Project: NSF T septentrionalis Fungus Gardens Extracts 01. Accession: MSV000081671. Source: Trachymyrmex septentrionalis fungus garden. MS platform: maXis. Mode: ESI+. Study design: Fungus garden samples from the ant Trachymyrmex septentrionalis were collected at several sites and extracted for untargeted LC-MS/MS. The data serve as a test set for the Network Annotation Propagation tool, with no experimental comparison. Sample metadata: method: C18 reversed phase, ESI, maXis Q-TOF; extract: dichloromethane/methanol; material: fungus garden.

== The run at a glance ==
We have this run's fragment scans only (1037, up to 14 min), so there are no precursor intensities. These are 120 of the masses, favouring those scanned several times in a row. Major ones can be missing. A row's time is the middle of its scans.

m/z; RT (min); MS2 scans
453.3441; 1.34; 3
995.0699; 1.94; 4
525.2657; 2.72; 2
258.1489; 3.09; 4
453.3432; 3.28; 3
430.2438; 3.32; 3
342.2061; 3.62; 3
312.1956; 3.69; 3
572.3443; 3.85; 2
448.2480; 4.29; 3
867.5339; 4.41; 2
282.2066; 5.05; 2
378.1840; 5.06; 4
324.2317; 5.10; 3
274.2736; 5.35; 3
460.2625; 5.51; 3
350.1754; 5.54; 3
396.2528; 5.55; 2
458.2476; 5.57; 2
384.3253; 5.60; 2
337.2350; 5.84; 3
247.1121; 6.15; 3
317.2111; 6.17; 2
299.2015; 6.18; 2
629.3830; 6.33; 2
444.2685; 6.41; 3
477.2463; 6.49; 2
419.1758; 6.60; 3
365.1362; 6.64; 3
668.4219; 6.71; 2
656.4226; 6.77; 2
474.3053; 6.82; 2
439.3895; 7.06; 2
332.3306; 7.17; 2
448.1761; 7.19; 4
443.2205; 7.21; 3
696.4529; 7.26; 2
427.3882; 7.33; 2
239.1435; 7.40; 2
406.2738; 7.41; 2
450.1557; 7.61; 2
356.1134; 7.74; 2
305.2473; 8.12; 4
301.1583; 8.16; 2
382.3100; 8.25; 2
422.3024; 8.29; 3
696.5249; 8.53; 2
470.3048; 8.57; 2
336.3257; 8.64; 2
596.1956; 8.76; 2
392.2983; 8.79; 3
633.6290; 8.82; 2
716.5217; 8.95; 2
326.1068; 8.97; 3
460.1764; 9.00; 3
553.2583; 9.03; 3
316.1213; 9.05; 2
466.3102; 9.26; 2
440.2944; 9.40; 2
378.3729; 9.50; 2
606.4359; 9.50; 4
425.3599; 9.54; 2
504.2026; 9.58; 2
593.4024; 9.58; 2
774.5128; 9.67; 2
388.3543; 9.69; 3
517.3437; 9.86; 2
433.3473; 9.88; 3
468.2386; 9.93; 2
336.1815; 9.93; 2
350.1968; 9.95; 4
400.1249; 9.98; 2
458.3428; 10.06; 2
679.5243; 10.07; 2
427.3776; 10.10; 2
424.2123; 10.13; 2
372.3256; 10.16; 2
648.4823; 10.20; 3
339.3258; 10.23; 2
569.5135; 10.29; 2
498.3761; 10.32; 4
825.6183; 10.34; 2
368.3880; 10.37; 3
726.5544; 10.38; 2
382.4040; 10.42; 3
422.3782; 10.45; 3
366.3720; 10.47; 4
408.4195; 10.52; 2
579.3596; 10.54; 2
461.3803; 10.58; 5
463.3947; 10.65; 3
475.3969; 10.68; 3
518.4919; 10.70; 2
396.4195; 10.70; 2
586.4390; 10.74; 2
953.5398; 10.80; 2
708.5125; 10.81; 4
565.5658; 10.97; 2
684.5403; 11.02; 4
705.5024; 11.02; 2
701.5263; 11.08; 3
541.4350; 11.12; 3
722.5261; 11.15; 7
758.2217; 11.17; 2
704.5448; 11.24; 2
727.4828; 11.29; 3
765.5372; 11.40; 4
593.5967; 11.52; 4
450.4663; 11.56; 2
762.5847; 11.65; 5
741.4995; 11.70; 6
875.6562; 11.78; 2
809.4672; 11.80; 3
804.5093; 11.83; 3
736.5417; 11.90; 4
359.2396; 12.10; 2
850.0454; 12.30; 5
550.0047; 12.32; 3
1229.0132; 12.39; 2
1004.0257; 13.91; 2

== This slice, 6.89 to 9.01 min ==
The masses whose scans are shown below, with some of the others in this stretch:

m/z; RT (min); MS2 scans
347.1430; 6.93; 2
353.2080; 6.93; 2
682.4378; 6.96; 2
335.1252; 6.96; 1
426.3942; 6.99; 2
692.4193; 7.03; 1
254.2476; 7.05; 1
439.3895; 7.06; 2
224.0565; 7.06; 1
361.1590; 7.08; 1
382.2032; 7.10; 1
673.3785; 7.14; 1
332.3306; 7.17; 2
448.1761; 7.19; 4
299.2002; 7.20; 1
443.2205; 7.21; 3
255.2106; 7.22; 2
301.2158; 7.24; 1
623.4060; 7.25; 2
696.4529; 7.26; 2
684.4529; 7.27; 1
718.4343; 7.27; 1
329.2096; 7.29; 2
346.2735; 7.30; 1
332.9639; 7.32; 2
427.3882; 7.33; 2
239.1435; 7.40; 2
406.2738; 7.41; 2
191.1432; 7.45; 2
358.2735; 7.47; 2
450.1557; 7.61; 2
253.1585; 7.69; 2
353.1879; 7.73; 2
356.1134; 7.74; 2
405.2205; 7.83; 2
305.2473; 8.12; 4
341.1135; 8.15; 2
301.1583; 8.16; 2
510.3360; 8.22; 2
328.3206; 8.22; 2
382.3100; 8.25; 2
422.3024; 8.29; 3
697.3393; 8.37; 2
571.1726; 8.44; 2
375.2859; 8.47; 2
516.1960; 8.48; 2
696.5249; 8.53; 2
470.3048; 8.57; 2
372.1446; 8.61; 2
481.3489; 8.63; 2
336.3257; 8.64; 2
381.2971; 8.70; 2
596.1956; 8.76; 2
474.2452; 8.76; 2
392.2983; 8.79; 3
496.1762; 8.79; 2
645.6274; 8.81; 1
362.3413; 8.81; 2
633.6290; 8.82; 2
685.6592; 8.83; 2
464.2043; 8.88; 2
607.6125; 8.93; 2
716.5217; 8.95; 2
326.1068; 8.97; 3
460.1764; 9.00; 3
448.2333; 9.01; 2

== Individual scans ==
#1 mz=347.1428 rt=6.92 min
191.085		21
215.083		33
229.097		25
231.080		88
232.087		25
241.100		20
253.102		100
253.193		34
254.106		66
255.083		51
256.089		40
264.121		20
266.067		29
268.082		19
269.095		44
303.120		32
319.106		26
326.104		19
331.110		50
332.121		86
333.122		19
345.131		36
Neutral losses: C6H6 to 269.095.

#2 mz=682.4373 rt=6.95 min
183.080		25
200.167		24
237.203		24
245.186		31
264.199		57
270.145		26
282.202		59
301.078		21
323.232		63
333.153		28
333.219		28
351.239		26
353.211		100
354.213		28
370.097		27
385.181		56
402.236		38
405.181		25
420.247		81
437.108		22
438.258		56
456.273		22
Ion C34H60N5O9+, likely [M+H]+ of C34H59N5O9; structure open. Confidence 0.88. Class: Peptidomimetics. This scan alone may not settle the call.

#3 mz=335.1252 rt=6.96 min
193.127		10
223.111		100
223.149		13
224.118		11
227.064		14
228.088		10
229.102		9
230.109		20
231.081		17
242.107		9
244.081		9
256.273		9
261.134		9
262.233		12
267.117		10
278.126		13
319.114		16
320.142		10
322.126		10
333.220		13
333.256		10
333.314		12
Ion formula probably C19H20NaO4+. Confidence 0.54.

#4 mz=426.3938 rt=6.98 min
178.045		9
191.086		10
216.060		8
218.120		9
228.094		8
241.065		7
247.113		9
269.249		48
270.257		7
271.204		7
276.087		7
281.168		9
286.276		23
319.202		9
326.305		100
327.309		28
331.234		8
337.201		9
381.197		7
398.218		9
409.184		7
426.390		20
Ion formula probably C26H52NO3+.

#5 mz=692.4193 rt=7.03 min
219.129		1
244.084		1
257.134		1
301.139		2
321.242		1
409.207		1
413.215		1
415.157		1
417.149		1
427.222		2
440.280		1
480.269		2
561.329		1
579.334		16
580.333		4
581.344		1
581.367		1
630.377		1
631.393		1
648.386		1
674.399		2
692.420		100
Fragments: 581.344 C30H49N2O9+, 579.334 C27H48N4NaO8+, 427.222 C22H32N2NaO5+, 321.242 C20H33O3+, 301.139 C13H21N2O6+, 257.134 C8H21N2O7+. Ion C33H59N5NaO9+, likely [M+Na]+ of C33H59N5O9; structure open. Confidence 0.79.
Candidates for C33H59N5O9 [M+Na]+, with the chance of each:
- Stephensiolide I, CCCCCCCCCCCC(=O)NC1C(=O)NC(CO)C(=O)NC(CO)C(=O)NC(C(C)C)C(=O)NC(C(C)CC)C(=O)OC1C 21%
- not listed 79%

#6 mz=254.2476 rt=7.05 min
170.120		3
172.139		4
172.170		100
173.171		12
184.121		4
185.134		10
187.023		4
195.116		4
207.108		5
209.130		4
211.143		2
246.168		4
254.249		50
Composition C16H32NO+; not identified further. This scan alone may not settle the call. Confidence 0.96.
Candidates for C16H31NO [M+H]+, with the chance of each:
- N-cyclohexyldecanamide, CCCCCCCCCC(=O)NC1CCCCC1 18%
- not listed 82%

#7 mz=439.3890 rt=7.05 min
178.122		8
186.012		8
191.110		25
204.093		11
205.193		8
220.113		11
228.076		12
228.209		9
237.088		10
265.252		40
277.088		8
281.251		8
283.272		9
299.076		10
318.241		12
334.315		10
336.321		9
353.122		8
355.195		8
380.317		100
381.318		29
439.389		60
Fragment formulas: 380.317 C23H42NO3+, 265.252 C18H33O+, 178.122 C11H16NO+. Ion formula probably C26H51N2O3+. Confidence 0.54.

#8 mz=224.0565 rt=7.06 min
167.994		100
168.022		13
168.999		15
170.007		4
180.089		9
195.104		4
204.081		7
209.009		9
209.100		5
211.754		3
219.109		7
Ion C11H14NS2+, likely [M+H]+ of C11H13NS2; structure open. Confidence 0.89. Class: Benzothiazoles. This scan alone may not settle the call.
Candidates for C11H13NS2 [M+H]+, with the chance of each:
- 2-tert-butylsulfanyl-1,3-benzothiazole, CC(C)(C)Sc1nc2ccccc2s1 17%
- Butylcaptax, CCCCSc1nc2ccccc2s1 5%
- 2-butan-2-ylsulfanyl-1,3-benzothiazole, CCC(C)Sc1nc2ccccc2s1 3%
- not listed 75%

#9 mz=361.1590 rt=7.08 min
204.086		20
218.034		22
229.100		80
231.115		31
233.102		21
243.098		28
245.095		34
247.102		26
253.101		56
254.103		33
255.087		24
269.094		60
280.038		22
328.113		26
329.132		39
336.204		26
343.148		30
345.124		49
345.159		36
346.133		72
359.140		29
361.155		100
Neutral losses: H2O to 343.148, CH4O to 329.132.

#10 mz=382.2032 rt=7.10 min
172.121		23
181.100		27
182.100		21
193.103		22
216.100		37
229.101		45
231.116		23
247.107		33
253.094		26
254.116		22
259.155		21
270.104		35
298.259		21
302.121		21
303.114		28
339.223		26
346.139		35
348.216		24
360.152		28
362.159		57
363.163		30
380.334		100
Ion formula probably C20H32NO4S+. This scan alone may not settle the call. Much of the strong signal is not assigned to this ion.

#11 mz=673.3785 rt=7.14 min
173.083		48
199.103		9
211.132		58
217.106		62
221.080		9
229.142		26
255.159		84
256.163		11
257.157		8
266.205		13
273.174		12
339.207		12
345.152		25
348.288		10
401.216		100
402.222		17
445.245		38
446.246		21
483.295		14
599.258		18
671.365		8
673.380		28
Ion formula probably C34H57O13+. Another ion of the same compound would help confirm this. Confidence 0.69.

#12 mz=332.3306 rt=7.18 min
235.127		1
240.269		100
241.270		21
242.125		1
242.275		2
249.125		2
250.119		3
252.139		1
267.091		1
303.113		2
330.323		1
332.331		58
[M]+ of C23H42N; a weak lead is Benzyl-dimethyl-tetradecylammonium, CCCCCCCCCCCCCC[N+](C)(C)Cc1ccccc1 or something close to it. Confidence 0.62. Class: Benzene and substituted derivatives. This scan alone may not settle the call.
Candidates for C23H42N [M]+, with the chance of each:
- Benzyl-dimethyl-tetradecylammonium, CCCCCCCCCCCCCC[N+](C)(C)Cc1ccccc1 44%
- not listed 56%

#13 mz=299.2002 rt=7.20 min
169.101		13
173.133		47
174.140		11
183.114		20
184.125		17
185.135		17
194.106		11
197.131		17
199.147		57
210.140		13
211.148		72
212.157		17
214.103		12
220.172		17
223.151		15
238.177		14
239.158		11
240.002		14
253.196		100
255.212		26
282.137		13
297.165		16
Fragment formulas: 253.196 C19H25+, 211.148 C16H19+. Composition C20H27O2+; not identified further. Confidence 1.00.

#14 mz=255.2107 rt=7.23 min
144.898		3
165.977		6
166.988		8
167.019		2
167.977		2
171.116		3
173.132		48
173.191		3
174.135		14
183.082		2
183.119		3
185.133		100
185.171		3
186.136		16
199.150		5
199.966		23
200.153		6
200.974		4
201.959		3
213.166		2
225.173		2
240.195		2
Ion formula probably C19H27+. May be an in-source fragment. Confidence 0.86.

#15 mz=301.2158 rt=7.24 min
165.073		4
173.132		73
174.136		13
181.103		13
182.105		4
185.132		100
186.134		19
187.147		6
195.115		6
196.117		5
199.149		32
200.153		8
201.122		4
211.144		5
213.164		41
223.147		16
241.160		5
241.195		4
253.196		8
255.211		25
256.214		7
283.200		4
Assigned ions: 185.132 C14H17+, 173.132 C13H17+. Ion C20H29O2+, likely [M+H]+ of C20H28O2; structure open. Confidence 0.96.
Candidates for C20H28O2 [M+H]+, with the chance of each:
- dehydroabietic acid, CC(C)c1ccc2c(c1)CCC1C(C)(C(=O)O)CCCC21C 12%
- CC(C)c1ccc2c(c1)CC(O)C1C(C)(C=O)CCCC21C 4%
- CC(C)c1ccc2c(c1)CCC1C2(C)CCC(O)C1(C)C=O 4%
- not listed 80%

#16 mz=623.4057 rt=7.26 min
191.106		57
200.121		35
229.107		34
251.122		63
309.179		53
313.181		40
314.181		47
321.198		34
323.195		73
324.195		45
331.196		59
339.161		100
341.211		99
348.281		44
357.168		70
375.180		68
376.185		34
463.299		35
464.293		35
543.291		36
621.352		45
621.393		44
Appears at about the same time as scan 15, and together they fit one molecule, C20H28O2, as [M+H]+ there and [2M+Na]+ here. So this ion is probably C40H56NaO4+.

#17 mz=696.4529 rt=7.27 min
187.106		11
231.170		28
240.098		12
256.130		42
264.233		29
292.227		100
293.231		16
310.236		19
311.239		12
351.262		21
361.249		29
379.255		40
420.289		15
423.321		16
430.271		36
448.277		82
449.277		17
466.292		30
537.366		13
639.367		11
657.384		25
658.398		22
Fragment formulas: 448.277 C19H38N5O7+, 430.271 C24H36N3O4+, 379.255 C16H35N4O6+, 361.249 C21H33N2O3+, 292.227 C18H30NO2+, 231.170 C11H23N2O3+. Ion C35H62N5O9+, likely [M+H]+ of C35H61N5O9; structure open. Confidence 0.97. Class: Peptidomimetics.
Candidates for C35H61N5O9 [M+H]+, with the chance of each:
- Stephensiolide J, CCCCCCCCC=CCCCC(=O)NC1C(=O)NC(CO)C(=O)NC(CO)C(=O)NC(C(C)C)C(=O)NC(C(C)CC)C(=O)OC1C 16%
- not listed 84%

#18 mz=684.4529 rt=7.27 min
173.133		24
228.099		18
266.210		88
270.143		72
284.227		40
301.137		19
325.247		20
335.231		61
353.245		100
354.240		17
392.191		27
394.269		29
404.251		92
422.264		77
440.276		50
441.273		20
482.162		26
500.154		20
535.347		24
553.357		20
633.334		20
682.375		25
Ion formula probably C34H62N5O9+. Confidence 0.57.
Candidates for C34H61N5O9 [M+H]+, with the chance of each:
- Stephensiolide K, CCCCCCCCCCCC(=O)NC1C(=O)NC(CO)C(=O)NC(CO)C(=O)NC(C(C)CC)C(=O)NC(C(C)CC)C(=O)OC1C 37%
- not listed 63%

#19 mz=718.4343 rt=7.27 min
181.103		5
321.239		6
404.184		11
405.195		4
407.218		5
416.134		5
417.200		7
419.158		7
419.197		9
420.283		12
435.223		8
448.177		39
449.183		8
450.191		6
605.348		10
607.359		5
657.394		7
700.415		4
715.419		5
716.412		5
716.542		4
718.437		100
Comes out with scan 17, and together they fit one molecule, C35H61N5O9, as [M+H]+ there and [M+Na]+ here. Going by this scan only: Ion formula probably C37H60N5O9+. This scan alone may not settle the call.

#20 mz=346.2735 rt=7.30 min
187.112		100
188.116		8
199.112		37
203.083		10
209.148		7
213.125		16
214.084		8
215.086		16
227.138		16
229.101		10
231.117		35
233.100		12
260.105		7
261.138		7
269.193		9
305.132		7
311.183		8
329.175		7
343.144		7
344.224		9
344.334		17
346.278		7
Composition C22H36NO2+; not identified further. Much of the strong signal is not assigned to this ion.

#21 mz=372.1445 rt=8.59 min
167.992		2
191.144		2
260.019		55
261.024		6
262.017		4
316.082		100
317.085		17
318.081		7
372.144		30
Assigned product ions: 316.082 C17H18NOS2+, 260.019 C13H10NOS2+. Ion C21H26NOS2+, likely [M+H]+ of C21H25NOS2; structure open. Confidence 0.93. Class: Benzothiazoles.
Candidates for C21H25NOS2 [M+H]+, with the chance of each:
- CC(C)(C)c1cc(Sc2nc3ccccc3s2)cc(C(C)(C)C)c1O (in silico) 19%
- CC(C)(C)c1cc(Sc2nc3ccccc3s2)c(O)c(C(C)(C)C)c1 (in silico) 4%
- not listed 77%

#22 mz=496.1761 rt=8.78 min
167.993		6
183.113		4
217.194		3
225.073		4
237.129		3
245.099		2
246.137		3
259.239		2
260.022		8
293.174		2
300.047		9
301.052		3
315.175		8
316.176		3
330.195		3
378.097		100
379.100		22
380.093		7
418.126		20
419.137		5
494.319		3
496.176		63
Formula candidates: C25H31NNaO6S+ 0.09.

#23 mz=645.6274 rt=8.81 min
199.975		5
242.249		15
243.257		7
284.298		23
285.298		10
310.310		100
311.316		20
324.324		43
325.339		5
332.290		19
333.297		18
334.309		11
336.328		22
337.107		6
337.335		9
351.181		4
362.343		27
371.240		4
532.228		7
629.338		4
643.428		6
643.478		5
Formula candidates: C42H81N2O2+ 0.17.

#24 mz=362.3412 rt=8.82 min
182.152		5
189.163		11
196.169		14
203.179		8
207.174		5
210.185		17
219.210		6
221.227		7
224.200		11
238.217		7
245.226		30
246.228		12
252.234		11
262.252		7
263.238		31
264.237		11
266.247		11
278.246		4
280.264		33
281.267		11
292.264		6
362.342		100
Assigned product ions: 280.264 C18H34NO+, 245.226 C18H29+, 210.185 C13H24NO+. Tentatively the lipid FA 18:2 amide of cyclohexylamine (C24H43NO, [M+H]+). Confidence 0.52.

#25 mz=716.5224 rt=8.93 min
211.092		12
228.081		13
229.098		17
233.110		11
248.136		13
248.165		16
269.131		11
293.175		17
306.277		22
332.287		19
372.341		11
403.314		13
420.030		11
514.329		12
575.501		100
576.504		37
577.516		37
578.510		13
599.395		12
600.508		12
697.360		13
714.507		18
Peaks explained: 577.516 C37H69O4+, 575.501 C37H67O4+, 293.175 C17H25O4+, 248.165 C15H22NO2+, 229.098 C11H18O3P+, 228.081 C17H10N+. Lipid: PE 34:2 (C39H74NO8P, [M+H]+). Only the total of carbons and double bonds is known.

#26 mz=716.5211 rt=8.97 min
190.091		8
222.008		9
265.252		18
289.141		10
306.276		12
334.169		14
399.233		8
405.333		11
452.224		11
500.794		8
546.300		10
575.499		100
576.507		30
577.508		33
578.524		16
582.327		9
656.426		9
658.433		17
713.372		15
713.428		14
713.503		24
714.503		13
Fragments: 289.141 C10H26O7P+, 265.252 C18H33O+. Lipid: PE 34:2 (C39H74NO8P, [M+H]+).

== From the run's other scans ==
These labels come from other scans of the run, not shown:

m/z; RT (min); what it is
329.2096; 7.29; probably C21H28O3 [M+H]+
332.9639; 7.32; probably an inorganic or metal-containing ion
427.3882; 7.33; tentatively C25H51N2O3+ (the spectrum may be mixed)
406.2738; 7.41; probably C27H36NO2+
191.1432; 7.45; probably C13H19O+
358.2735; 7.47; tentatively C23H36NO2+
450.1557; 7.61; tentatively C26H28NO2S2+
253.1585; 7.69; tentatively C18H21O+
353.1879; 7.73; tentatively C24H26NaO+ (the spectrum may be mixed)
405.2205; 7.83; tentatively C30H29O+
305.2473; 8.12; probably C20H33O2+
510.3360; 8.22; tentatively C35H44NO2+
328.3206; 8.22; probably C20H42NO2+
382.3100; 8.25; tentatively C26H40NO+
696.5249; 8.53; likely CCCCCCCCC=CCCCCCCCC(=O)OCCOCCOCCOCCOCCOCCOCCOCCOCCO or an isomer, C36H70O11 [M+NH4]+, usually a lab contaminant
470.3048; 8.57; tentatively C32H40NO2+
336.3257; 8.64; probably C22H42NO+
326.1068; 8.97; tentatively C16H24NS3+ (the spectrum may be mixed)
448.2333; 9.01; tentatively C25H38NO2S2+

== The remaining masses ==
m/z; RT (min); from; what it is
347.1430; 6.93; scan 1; unassigned
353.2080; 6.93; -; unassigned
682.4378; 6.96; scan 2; probably C34H59N5O9 [M+H]+
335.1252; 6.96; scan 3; tentatively C19H20NaO4+
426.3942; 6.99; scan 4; tentatively C26H52NO3+
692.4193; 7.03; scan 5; probably C33H59N5O9 [M+Na]+
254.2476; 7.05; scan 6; probably C16H32NO+
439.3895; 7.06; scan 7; tentatively C26H51N2O3+
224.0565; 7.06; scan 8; probably C11H13NS2 [M+H]+
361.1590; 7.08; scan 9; unassigned
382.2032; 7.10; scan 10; tentatively C20H32NO4S+ (the spectrum may be mixed)
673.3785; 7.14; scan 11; tentatively C34H57O13+
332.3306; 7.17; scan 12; tentatively Benzyl-dimethyl-tetradecylammonium or an isomer, C23H42N [M]+, usually a lab contaminant
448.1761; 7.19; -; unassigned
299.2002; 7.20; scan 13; C20H27O2+
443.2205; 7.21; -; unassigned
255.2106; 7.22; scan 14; tentatively C19H27+
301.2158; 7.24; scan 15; probably C20H28O2 [M+H]+
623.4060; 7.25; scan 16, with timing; probably [2M+Na]+ of the molecule that gives 301.2158 (C20H28O2)
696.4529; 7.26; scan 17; probably C35H61N5O9 [M+H]+
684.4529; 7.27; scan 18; tentatively C34H62N5O9+
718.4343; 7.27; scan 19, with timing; tentatively C37H60N5O9+, though it may just be [M+Na]+ of the molecule that gives 696.4529 (C35H61N5O9)
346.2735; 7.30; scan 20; probably C22H36NO2+ (the spectrum may be mixed)
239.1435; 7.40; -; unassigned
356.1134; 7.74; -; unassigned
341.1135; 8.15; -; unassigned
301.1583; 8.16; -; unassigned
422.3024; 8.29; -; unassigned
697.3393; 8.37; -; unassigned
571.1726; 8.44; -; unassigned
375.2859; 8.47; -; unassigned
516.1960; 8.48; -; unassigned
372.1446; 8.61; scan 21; probably C21H25NOS2 [M+H]+
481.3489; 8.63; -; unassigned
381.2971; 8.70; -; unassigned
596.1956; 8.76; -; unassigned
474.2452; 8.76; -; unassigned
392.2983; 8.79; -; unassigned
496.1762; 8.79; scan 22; unassigned
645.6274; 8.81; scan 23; unassigned
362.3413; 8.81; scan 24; tentatively FA 18:2 amide of cyclohexylamine, C24H43NO [M+H]+
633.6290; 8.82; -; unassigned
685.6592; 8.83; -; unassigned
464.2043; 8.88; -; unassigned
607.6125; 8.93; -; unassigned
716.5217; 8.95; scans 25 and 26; PE 34:2, C39H74NO8P [M+H]+
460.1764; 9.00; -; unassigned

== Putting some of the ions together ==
- At 7.24 min, 2 masses probably come from one molecule, C20H28O2: 301.2158 [M+H]+ and 623.4060 [2M+Na]+.